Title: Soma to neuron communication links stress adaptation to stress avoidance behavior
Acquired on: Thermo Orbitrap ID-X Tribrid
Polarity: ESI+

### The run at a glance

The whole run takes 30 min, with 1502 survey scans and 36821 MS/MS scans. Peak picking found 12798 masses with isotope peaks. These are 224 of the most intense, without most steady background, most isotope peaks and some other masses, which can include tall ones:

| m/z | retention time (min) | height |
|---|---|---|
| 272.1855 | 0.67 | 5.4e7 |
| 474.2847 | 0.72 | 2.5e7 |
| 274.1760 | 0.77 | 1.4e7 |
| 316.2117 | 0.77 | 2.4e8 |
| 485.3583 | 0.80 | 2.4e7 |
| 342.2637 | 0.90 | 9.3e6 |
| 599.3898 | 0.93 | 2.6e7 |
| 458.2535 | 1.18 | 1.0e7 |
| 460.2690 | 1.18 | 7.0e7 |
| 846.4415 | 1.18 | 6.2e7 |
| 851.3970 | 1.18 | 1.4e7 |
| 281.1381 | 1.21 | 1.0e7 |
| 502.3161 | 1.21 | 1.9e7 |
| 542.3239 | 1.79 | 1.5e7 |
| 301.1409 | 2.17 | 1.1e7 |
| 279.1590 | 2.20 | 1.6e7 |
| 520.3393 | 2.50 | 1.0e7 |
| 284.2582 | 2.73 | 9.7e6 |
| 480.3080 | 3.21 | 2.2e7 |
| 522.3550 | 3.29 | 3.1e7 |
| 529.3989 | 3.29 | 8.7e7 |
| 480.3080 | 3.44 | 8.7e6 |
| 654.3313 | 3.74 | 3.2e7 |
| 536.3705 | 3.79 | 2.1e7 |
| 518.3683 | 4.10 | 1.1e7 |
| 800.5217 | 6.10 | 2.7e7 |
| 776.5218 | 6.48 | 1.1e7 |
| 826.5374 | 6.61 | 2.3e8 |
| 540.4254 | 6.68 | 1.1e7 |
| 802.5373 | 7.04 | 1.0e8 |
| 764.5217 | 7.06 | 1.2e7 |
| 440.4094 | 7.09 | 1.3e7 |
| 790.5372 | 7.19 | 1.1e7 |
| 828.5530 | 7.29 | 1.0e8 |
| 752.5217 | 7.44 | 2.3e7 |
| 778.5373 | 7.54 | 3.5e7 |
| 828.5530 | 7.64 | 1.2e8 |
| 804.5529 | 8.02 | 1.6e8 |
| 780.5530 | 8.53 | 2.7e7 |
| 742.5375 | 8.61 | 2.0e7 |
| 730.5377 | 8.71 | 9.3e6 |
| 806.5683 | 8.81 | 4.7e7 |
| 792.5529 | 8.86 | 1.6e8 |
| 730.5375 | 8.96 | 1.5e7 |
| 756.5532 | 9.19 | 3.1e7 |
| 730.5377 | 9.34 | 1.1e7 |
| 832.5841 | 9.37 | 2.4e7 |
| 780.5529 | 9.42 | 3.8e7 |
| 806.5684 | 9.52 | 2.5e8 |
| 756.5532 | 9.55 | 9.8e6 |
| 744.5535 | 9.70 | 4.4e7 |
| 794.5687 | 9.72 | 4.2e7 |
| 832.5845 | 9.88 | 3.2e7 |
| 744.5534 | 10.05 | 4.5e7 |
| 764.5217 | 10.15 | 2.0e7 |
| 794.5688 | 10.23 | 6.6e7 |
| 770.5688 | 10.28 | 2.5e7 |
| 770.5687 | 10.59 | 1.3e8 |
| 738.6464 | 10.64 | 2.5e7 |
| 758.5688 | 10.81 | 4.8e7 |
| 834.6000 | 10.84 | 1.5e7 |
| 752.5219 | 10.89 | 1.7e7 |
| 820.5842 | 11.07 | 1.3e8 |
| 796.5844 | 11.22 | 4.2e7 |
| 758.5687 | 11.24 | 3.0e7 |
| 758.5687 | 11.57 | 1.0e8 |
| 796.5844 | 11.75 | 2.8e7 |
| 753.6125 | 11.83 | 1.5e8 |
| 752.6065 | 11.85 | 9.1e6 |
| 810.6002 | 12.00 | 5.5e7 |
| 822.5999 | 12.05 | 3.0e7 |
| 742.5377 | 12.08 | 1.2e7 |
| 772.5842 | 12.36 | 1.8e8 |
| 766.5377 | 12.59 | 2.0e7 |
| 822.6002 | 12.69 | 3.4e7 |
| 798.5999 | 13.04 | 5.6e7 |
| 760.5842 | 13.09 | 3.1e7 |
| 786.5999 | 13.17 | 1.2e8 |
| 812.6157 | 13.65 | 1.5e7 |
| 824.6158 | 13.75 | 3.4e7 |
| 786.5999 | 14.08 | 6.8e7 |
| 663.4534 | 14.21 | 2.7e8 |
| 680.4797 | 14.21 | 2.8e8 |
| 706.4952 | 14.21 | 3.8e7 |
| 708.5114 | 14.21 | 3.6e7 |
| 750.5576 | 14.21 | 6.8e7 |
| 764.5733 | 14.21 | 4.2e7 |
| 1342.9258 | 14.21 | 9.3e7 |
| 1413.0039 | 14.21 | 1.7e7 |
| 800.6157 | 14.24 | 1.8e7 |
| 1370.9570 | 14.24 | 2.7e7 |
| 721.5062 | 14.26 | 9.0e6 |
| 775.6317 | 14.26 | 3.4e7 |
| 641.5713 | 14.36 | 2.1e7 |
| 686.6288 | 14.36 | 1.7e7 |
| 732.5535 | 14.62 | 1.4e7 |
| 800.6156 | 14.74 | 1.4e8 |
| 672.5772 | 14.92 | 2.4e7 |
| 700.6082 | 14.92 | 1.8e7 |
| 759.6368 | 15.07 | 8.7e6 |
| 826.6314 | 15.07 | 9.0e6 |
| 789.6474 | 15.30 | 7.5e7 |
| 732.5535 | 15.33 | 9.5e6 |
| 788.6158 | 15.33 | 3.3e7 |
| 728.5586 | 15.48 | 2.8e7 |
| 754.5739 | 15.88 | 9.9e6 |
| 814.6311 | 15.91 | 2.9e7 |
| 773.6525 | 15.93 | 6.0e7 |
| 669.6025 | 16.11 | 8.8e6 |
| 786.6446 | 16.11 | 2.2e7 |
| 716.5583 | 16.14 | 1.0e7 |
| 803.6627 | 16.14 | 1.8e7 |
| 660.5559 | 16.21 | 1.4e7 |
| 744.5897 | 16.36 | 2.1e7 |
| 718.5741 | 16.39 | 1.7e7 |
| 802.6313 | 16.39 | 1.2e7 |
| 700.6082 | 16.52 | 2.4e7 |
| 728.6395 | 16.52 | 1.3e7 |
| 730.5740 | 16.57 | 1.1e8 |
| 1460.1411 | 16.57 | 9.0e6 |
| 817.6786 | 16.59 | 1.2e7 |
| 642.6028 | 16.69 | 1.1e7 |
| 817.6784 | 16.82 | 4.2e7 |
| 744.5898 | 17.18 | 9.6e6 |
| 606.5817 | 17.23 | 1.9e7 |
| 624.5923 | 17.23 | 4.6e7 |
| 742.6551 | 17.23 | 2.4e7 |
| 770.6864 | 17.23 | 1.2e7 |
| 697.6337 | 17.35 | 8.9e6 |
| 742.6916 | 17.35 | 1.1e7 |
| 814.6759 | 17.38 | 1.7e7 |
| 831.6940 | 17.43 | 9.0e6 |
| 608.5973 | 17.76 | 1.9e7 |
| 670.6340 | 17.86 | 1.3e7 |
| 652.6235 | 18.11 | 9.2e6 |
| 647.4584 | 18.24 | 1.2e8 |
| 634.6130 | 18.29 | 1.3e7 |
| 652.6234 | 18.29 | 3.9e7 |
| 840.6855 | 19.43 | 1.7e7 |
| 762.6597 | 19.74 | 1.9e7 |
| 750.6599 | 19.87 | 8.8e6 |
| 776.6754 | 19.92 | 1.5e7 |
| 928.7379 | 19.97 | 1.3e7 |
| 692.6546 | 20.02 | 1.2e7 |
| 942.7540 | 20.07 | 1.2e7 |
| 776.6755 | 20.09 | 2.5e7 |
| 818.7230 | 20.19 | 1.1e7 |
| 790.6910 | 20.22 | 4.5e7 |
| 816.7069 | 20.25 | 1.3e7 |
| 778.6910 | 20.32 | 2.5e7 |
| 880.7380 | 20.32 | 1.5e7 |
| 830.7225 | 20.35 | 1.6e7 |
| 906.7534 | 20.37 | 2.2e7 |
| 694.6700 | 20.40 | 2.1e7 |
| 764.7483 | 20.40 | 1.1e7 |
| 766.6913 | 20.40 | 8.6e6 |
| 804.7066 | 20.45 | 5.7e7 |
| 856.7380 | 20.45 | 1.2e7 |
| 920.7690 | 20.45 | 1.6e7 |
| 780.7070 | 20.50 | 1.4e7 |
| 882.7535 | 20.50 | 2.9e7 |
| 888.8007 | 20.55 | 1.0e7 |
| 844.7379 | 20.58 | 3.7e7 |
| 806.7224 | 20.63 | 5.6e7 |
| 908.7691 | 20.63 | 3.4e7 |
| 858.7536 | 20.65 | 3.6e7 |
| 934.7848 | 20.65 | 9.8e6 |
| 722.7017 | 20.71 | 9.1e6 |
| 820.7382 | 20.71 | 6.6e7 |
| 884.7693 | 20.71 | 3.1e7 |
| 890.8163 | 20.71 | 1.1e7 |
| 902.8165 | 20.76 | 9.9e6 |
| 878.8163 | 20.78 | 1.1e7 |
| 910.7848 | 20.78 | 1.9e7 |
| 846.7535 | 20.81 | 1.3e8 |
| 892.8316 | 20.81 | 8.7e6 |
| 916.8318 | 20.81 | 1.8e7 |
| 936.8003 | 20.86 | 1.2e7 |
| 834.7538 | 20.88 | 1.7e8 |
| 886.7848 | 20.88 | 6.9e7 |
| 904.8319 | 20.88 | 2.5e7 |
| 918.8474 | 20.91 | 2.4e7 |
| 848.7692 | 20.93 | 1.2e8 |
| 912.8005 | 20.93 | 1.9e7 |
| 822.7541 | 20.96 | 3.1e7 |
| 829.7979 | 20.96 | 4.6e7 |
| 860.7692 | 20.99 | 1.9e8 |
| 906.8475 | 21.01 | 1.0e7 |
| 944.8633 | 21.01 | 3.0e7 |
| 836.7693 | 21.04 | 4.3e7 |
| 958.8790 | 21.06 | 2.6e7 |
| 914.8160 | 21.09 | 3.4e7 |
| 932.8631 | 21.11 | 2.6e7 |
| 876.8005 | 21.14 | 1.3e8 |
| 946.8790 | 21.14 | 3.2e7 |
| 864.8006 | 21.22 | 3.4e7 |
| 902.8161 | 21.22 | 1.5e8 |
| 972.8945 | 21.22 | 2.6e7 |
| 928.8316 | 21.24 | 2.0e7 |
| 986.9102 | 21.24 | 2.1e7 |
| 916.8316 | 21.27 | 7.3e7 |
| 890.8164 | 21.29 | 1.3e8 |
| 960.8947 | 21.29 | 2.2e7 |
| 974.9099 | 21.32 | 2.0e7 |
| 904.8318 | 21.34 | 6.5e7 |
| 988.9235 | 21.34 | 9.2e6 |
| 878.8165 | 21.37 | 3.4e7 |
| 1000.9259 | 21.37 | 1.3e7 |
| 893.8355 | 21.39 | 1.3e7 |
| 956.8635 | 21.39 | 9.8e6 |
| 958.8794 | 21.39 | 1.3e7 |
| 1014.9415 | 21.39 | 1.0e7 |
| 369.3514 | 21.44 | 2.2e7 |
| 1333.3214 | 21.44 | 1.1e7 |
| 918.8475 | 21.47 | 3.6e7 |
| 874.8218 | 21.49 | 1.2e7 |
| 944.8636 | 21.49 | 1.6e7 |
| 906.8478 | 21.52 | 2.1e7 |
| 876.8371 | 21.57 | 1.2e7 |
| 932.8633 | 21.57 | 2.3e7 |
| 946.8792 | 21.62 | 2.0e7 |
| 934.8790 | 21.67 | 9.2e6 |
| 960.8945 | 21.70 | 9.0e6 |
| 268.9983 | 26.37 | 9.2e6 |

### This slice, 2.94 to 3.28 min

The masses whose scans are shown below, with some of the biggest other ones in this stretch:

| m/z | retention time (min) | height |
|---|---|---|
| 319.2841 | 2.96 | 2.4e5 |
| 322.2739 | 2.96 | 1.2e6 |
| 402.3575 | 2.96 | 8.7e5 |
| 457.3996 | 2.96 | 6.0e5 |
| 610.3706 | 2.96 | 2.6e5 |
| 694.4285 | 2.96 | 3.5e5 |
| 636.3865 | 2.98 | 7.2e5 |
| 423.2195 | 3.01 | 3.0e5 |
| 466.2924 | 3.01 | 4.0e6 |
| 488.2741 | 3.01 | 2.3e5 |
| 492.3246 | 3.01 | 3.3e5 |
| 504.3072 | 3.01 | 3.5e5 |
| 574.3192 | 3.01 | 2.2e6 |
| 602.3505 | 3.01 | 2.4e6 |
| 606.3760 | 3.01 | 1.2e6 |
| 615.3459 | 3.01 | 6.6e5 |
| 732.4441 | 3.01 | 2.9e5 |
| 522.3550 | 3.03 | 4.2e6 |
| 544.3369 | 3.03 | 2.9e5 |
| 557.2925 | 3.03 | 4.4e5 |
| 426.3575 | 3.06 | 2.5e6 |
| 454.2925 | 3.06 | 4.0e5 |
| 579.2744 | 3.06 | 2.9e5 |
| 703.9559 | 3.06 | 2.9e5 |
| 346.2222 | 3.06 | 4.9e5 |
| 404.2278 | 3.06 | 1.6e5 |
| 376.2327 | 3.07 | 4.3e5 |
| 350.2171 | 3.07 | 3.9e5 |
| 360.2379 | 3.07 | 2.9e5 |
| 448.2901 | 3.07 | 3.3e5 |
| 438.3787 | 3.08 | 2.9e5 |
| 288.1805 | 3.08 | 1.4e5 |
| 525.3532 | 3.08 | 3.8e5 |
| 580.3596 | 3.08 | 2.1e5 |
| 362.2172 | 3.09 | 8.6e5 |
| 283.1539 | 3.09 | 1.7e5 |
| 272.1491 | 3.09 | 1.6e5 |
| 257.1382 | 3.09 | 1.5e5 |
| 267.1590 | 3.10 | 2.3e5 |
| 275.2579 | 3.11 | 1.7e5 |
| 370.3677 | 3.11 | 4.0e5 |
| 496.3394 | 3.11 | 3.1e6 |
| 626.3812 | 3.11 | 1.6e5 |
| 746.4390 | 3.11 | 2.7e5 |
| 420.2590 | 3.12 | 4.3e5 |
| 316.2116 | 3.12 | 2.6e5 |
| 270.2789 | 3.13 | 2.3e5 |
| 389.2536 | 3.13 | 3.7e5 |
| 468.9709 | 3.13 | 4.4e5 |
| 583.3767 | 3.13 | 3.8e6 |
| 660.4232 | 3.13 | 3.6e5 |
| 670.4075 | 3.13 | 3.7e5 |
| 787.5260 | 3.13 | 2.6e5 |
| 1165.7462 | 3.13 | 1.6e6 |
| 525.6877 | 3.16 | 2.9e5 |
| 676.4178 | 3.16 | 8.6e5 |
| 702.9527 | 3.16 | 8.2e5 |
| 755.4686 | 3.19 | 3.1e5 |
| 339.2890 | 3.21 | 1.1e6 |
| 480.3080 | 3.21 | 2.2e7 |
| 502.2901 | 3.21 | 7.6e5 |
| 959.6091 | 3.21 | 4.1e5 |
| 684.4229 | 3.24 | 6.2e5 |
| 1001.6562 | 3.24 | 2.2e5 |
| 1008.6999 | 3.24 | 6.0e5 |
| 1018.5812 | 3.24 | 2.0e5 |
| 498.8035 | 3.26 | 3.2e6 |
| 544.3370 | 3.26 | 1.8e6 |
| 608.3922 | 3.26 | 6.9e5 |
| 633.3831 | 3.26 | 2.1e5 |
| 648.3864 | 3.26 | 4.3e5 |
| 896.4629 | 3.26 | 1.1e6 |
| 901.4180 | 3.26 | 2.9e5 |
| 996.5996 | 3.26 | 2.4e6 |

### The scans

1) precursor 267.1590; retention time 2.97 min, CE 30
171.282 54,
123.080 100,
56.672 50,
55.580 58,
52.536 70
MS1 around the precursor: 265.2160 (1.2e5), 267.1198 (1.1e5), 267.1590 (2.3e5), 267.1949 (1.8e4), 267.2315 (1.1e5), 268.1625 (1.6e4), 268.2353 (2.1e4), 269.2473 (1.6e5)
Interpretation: Composition C15H23O4+; not identified further. A better scan would help confirm this. Some main peaks are unassigned, so the spectrum may be mixed. The spectrum may be mixed.

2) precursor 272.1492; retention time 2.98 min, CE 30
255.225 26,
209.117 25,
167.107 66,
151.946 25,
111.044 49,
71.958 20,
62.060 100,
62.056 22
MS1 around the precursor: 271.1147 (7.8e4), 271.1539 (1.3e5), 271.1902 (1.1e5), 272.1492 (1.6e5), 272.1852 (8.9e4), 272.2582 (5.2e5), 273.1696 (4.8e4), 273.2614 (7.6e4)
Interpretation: Ion formula probably C13H22NO5+. A better scan would help confirm this. The spectrum may be mixed.
Peak formulas, by exact mass:
  m/z 111.044 C6H7O2+
  m/z 167.107 C10H15O2+
  m/z 209.117 C12H17O3+ (loss of CH5NO2)

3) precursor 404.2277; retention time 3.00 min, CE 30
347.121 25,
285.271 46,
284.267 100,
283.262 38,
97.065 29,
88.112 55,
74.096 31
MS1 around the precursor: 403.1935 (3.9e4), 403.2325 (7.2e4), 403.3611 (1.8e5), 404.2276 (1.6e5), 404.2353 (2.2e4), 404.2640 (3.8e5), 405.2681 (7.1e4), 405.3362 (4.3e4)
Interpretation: Fragments with one fitting formula: 97.065 C6H9O+, 88.112 C5H14N+, 74.096 C4H12N+. The spectrum may be mixed.

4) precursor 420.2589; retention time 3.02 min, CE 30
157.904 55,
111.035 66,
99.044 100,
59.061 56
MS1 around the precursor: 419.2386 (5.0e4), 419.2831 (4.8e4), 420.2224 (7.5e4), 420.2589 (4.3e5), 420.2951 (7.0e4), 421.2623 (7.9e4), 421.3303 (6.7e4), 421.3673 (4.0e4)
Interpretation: Ion formula probably C20H38NO8+. A better scan would help confirm this. Some main peaks are unassigned, so the spectrum may be mixed.

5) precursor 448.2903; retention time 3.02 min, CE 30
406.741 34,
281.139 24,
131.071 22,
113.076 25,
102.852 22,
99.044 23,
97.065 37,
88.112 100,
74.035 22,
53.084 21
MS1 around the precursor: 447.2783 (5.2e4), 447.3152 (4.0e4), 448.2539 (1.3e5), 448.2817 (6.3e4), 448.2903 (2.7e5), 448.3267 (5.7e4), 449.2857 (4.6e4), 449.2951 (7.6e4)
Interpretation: Fragments with one fitting formula: 99.044 C5H7O2+, 97.065 C6H9O+, 88.112 C5H14N+. The spectrum may be mixed.

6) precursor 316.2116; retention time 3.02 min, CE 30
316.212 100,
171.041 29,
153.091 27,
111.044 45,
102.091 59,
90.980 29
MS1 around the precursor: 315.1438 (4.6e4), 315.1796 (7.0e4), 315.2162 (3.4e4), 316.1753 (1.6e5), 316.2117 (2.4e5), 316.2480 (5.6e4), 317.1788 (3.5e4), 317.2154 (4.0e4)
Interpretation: Ion formula probably C16H30NO5+.
Peak formulas, by exact mass:
  m/z 102.091 C5H12NO+
  m/z 111.044 C6H7O2+
  m/z 153.091 C9H13O2+
  m/z 316.212 precursor

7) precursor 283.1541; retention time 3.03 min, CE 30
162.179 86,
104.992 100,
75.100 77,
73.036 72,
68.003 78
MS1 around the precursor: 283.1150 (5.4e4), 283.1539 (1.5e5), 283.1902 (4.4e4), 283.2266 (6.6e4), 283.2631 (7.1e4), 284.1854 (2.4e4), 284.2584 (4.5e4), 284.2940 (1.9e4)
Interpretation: Composition C15H23O5+; not identified further. A better scan would help confirm this. Some main peaks are unassigned, so the spectrum may be mixed. The spectrum may be mixed.

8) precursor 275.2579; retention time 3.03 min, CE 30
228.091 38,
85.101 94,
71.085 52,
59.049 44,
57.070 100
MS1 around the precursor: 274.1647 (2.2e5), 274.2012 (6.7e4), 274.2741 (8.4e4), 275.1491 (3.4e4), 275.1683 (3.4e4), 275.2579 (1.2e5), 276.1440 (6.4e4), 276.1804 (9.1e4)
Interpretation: C16H35O3+; most likely C16H34O3 as [M+H]+. No structure assigned. The spectrum may be mixed.
Candidates for C16H34O3 [M+H]+, with the chance of each:
  2-(2-dodecoxyethoxy)ethanol, CCCCCCCCCCCCOCCOCCO 0.18
  6-(6-hydroxy-5,5-dimethylhexoxy)-2,2-dimethylhexan-1-ol, CC(C)(CO)CCCCOCCCCC(C)(C)CO 0.04
  something else 0.78
Peak formulas, by exact mass:
  m/z 57.070 C4H9+
  m/z 59.049 C3H7O+
  m/z 71.085 C5H11+
  m/z 85.101 C6H13+

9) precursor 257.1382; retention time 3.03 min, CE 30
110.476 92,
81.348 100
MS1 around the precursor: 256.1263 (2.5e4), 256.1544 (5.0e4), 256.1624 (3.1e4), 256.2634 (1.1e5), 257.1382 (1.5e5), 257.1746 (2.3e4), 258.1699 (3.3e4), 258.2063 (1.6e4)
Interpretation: Ion formula probably C13H21O5+. This ion alone may not settle the call. Some main peaks are unassigned, so the spectrum may be mixed.

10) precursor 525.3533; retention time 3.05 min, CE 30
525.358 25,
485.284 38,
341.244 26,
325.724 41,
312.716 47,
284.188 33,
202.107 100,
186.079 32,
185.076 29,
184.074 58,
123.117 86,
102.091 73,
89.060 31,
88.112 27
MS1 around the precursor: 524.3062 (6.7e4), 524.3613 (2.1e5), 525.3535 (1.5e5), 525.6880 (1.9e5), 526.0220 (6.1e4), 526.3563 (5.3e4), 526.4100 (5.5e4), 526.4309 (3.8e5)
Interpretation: Formula candidates: C28H49N2O7+ 0.64. Assuming C28H49N2O7+: fragment formulas: 341.244 C18H33N2O4+, 202.107 C9H16NO4+, 185.076 C4H13N2O6+, 123.117 C9H15+, 102.091 C5H12NO+, 88.112 C5H14N+. The spectrum may be mixed.

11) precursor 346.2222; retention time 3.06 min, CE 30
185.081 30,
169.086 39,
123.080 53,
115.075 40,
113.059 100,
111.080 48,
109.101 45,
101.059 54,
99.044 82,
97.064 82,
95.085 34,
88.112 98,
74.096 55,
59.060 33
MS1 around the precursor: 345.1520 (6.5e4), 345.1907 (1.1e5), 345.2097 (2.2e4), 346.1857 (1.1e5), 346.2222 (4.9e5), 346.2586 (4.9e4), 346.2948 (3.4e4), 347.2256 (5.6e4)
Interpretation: Ion formula probably C17H32NO6+. A better scan would help confirm this.
Peak formulas, by exact mass:
  m/z 74.096 C4H12N+
  m/z 88.112 C5H14N+
  m/z 95.085 C7H11+
  m/z 97.064 C6H9O+
  m/z 99.044 C5H7O2+
  m/z 101.059 C5H9O2+
  m/z 109.101 C8H13+
  m/z 111.080 C7H11O+
  m/z 113.059 C6H9O2+
  m/z 115.075 C6H11O2+
  m/z 123.080 C8H11O+
  m/z 169.086 C9H13O3+
  m/z 185.081 C9H13O4+

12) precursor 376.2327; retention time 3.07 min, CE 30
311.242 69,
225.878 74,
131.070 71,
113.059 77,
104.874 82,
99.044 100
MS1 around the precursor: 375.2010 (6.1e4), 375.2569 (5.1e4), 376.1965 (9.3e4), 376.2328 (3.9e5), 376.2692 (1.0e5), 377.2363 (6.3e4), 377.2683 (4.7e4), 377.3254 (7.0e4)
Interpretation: Composition C18H34NO7+; not identified further. A better scan would help confirm this.
Peak formulas, by exact mass:
  m/z 99.044 C5H7O2+
  m/z 113.059 C6H9O2+
  m/z 131.070 C6H11O3+

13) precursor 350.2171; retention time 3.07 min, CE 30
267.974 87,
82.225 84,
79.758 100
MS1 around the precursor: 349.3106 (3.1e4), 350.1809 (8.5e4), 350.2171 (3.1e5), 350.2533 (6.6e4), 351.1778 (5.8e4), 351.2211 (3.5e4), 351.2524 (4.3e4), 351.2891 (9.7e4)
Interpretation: Ion formula probably C16H32NO7+. A better scan would help confirm this. Some main peaks are unassigned, so the spectrum may be mixed.

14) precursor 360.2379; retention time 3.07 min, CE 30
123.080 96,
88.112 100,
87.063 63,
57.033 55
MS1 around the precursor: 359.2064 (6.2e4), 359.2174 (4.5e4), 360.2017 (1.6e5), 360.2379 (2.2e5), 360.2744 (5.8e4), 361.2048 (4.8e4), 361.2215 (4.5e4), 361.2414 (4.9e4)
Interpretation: Ion formula probably C18H34NO6+. A better scan would help confirm this. The spectrum may be mixed.
Peak formulas, by exact mass:
  m/z 57.033 C3H5O+
  m/z 88.112 C5H14N+
  m/z 123.080 C8H11O+

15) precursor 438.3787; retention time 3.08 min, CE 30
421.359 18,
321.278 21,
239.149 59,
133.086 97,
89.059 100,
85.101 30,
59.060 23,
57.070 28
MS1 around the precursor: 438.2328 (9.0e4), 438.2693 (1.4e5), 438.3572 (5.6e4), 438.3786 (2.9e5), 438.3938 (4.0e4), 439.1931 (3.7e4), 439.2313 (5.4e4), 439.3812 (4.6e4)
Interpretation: C23H52NO6+; most likely C23H48O6 as [M+NH4]+. No structure assigned. Likely class: Organooxygen compounds. The spectrum may be mixed.
Candidates for C23H48O6 [M+NH4]+, with the chance of each:
  2-[2-[2-[2-(2-tridecoxyethoxy)ethoxy]ethoxy]ethoxy]ethanol, CCCCCCCCCCCCCOCCOCCOCCOCCOCCO 0.13
  CCCCCCCCCCCC(C)OCCOCCOCCOCCOCCO (in silico) 0.08
  CCCCCCCC(CCCCC)OCCOCCOCCOCCOCCO 0.03
  something else 0.76
Peak formulas, by exact mass:
  m/z 57.070 C4H9+
  m/z 85.101 C6H13+
  m/z 239.149 C10H23O6+
  m/z 321.278 C21H37O2+

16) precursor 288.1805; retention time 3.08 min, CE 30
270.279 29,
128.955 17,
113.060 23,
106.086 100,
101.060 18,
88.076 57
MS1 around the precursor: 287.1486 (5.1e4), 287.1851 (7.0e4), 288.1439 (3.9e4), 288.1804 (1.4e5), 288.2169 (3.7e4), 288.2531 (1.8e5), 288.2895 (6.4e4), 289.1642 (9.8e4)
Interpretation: Composition C14H26NO5+; not identified further. A better scan would help confirm this. The spectrum may be mixed.
Peak formulas, by exact mass:
  m/z 88.076 C4H10NO+
  m/z 101.060 C5H9O2+
  m/z 106.086 C4H12NO2+
  m/z 113.060 C6H9O2+

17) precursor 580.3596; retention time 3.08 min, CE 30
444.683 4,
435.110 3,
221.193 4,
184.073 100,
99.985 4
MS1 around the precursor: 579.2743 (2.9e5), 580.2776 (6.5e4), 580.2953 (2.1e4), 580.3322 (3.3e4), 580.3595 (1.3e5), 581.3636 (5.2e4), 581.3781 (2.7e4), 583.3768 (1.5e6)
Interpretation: Formula candidates: C28H55NO9P+ 0.11.

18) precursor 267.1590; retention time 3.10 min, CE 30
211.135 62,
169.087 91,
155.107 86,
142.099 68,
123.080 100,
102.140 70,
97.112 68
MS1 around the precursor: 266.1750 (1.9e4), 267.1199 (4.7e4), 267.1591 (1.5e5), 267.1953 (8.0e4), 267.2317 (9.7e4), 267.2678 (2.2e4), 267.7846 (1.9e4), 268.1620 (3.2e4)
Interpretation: Composition C15H23O4+; not identified further. A better scan would help confirm this. The spectrum may be mixed.

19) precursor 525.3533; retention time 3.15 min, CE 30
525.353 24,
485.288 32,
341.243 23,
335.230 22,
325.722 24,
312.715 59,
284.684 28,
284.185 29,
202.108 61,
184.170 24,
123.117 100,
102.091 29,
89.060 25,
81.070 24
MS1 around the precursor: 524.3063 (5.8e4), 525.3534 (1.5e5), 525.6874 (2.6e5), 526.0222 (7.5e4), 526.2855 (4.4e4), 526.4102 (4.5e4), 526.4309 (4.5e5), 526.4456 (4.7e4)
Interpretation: Fragments with one fitting formula: 123.117 C9H15+, 102.091 C5H12NO+, 89.060 C4H9O2+, 81.070 C6H9+. Commonly read as 89.060 (polyethylene glycol unit), though other structures fit. The spectrum may be mixed.

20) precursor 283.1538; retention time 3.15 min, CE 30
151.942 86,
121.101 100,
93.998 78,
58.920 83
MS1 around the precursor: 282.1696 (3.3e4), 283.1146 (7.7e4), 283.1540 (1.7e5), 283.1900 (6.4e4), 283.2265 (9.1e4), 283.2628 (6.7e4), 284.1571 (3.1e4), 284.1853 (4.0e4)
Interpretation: Ion formula probably C15H23O5+. Some main peaks are unassigned, so the spectrum may be mixed. The spectrum may be mixed.

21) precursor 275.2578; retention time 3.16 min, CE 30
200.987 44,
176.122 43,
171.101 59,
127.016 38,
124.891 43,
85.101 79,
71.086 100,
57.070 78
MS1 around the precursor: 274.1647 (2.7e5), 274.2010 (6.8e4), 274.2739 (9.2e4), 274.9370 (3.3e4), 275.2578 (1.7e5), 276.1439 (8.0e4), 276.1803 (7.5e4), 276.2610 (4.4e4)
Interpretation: Composition C16H35O3+; not identified further. A better scan would help confirm this.
Peak formulas, by exact mass:
  m/z 57.070 C4H9+
  m/z 71.086 C5H11+
  m/z 85.101 C6H13+

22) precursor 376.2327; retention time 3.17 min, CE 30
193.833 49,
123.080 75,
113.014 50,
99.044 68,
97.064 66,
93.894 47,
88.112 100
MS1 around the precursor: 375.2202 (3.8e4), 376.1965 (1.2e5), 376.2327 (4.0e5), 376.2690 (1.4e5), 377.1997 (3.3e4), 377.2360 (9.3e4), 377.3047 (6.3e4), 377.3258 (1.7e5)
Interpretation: Ion formula probably C18H34NO7+. A better scan would help confirm this.
Peak formulas, by exact mass:
  m/z 88.112 C5H14N+
  m/z 97.064 C6H9O+
  m/z 99.044 C5H7O2+
  m/z 123.080 C8H11O+

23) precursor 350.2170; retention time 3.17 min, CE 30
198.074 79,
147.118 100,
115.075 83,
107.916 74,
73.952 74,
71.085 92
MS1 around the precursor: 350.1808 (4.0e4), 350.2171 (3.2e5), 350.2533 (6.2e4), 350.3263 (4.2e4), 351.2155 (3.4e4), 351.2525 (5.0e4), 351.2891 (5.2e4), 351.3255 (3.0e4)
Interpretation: Ion formula probably C16H32NO7+. A better scan would help confirm this.
Peak formulas, by exact mass:
  m/z 71.085 C5H11+
  m/z 115.075 C6H11O2+

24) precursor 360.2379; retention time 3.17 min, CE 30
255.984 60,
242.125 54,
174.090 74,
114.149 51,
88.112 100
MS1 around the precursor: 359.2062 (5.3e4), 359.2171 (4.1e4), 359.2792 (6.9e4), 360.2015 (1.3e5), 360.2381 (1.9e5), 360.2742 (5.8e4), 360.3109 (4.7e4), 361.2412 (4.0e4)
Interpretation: Ion formula probably C18H34NO6+. The spectrum may be mixed.
Peak formulas, by exact mass:
  m/z 88.112 C5H14N+
  m/z 174.090 C11H12NO+

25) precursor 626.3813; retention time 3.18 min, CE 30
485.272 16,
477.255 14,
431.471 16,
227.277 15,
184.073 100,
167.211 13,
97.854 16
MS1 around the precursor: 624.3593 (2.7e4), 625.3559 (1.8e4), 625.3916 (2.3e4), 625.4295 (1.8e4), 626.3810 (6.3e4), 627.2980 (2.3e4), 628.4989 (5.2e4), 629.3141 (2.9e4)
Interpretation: Ion formula probably C30H59NO10P+. What was isolated is the M+2 isotope of that ion.

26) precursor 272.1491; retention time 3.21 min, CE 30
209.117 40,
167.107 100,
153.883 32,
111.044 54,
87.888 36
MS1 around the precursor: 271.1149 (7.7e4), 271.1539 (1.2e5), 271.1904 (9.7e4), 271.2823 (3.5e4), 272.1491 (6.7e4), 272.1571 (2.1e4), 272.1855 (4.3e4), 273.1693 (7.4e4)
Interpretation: Ion formula probably C13H22NO5+.
Peak formulas, by exact mass:
  m/z 111.044 C6H7O2+
  m/z 167.107 C10H15O2+
  m/z 209.117 C12H17O3+ (loss of CH5NO2)

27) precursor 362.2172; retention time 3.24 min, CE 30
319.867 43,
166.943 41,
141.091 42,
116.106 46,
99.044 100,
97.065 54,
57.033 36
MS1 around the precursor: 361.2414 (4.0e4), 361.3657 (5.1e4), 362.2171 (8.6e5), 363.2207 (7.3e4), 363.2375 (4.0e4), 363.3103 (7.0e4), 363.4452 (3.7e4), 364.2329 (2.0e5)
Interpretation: Ion formula probably C17H32NO7+.
Candidates for C17H28O7 [M+NH4]+, with the chance of each:
  [6-oxo-6-(2-prop-2-enoyloxyethoxy)hexyl] 6-hydroxyhexanoate, C=CC(=O)OCCOC(=O)CCCCCOC(=O)CCCCCO 0.39
  something else 0.61
Peak formulas, by exact mass:
  m/z 57.033 C3H5O+
  m/z 97.065 C6H9O+
  m/z 99.044 C5H7O2+
  m/z 141.091 C8H13O2+

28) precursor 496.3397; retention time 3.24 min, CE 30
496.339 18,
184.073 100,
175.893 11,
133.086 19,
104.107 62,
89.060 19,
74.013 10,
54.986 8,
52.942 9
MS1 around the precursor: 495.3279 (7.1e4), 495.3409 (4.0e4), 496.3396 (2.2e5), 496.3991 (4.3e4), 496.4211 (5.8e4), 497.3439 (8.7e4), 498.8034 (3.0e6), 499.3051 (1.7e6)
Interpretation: [M+H]+ of LPC 16:0, C24H50NO7P (rule-based lipid annotation). The spectrum gives chain length, not branching or attachment site.
Peak formulas, by exact mass:
  m/z 104.107 C5H14NO+
  m/z 184.073 C5H15NO4P+
  m/z 496.339 precursor

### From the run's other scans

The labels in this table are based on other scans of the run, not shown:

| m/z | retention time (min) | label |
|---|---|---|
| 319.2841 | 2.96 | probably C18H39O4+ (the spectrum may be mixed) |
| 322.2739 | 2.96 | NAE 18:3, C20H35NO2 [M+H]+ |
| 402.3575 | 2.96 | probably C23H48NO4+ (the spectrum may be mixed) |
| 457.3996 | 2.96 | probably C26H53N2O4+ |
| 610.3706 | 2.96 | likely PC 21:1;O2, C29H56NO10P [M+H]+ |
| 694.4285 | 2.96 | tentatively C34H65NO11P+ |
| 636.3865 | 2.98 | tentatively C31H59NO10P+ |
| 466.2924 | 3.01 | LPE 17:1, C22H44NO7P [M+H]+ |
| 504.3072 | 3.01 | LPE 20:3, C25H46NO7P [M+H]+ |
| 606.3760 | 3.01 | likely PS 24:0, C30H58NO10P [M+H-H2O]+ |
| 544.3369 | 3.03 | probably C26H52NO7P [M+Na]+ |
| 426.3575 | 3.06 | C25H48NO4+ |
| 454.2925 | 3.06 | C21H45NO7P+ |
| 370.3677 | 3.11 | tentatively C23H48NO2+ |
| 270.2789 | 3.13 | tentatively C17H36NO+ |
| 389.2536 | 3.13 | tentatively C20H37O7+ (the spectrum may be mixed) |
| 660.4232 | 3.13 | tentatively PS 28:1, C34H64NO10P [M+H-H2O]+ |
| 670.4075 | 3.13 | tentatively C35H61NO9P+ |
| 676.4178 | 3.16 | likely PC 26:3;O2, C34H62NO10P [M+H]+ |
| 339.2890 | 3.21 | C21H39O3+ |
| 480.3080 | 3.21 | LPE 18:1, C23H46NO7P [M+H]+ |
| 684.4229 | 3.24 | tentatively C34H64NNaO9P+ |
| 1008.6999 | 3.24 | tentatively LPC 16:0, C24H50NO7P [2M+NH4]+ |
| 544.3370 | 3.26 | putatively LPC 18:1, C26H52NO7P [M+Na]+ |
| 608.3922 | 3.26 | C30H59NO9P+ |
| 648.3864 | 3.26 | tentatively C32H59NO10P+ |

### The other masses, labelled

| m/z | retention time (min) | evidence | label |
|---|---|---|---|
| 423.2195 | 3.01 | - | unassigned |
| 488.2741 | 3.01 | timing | probably [M+Na]+ of the molecule that gives 466.2924 (LPE 17:1) |
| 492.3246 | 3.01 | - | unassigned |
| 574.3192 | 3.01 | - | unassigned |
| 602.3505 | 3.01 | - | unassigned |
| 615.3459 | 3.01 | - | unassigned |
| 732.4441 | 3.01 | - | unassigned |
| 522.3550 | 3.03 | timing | probably [M+H]+ of the molecule that gives 544.3369 (C26H52NO7P) |
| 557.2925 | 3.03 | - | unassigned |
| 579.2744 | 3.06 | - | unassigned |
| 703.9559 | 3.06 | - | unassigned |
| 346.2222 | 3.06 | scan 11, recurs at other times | tentatively C17H32NO6+ (perhaps background, or a peak's tail) |
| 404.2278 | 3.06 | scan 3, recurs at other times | unassigned (perhaps background, or a peak's tail) |
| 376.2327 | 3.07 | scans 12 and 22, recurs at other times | probably C18H34NO7+ (perhaps background, or a peak's tail) |
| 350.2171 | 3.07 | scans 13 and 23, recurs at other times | tentatively C16H32NO7+ (the spectrum may be mixed) (perhaps background, or a peak's tail) |
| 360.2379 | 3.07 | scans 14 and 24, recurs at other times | tentatively C18H34NO6+ (the spectrum may be mixed) (perhaps background, or a peak's tail) |
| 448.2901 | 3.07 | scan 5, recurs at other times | unassigned (perhaps background, or a peak's tail) |
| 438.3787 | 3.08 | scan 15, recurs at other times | probably C23H48O6 [M+NH4]+ (the spectrum may be mixed) (perhaps background, or a peak's tail) |
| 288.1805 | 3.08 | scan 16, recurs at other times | probably C14H26NO5+ (the spectrum may be mixed) (perhaps background, or a peak's tail) |
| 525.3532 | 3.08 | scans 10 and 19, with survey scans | probably an isotope peak of 522.3550 |
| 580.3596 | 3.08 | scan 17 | unassigned |
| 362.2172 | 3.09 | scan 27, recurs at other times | tentatively C17H32NO7+ (perhaps background, or a peak's tail) |
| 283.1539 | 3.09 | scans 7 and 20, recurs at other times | probably C15H23O5+ (the spectrum may be mixed) (perhaps background, or a peak's tail) |
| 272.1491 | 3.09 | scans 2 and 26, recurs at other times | tentatively C13H22NO5+ (the spectrum may be mixed) (perhaps background, or a peak's tail) |
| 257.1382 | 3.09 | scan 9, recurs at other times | tentatively C13H21O5+ (the spectrum may be mixed) (perhaps background, or a peak's tail) |
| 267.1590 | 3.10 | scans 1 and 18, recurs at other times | probably C15H23O4+ (the spectrum may be mixed) (perhaps background, or a peak's tail) |
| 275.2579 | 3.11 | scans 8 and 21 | probably C16H34O3 [M+H]+ (the spectrum may be mixed) |
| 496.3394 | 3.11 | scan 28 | LPC 16:0, C24H50NO7P [M+H]+ |
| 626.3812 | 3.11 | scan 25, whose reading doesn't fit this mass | unassigned |
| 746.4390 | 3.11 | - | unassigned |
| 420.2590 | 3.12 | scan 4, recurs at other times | tentatively C20H38NO8+ (the spectrum may be mixed) (perhaps background, or a peak's tail) |
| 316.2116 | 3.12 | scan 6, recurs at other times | tentatively C16H30NO5+ (perhaps background, or a peak's tail) |
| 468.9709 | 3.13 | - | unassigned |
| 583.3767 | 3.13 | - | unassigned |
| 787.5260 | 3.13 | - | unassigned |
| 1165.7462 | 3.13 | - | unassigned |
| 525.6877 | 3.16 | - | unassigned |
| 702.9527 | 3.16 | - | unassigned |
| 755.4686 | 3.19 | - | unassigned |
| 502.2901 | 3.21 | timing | probably [M+Na]+ of the molecule that gives 480.3080 (LPE 18:1) |
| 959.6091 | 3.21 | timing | probably [2M+H]+ of the molecule that gives 480.3080 (LPE 18:1) |
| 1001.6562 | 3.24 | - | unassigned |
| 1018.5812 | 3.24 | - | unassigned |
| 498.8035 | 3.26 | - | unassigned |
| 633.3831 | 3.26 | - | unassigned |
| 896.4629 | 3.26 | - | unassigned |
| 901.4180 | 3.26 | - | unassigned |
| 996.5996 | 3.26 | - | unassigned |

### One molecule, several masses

- At 3.01 min, 2 masses probably come from one molecule, LPE 17:1 (C22H44NO7P): 466.2924 [M+H]+ and 488.2741 [M+Na]+.
- At 3.03 min, 2 masses probably come from one molecule, C26H52NO7P: 544.3369 [M+Na]+ and 522.3550 [M+H]+.
- At 3.21 min, 3 masses probably come from one molecule, LPE 18:1 (C23H46NO7P): 480.3080 [M+H]+, 502.2901 [M+Na]+ and 959.6091 [2M+H]+.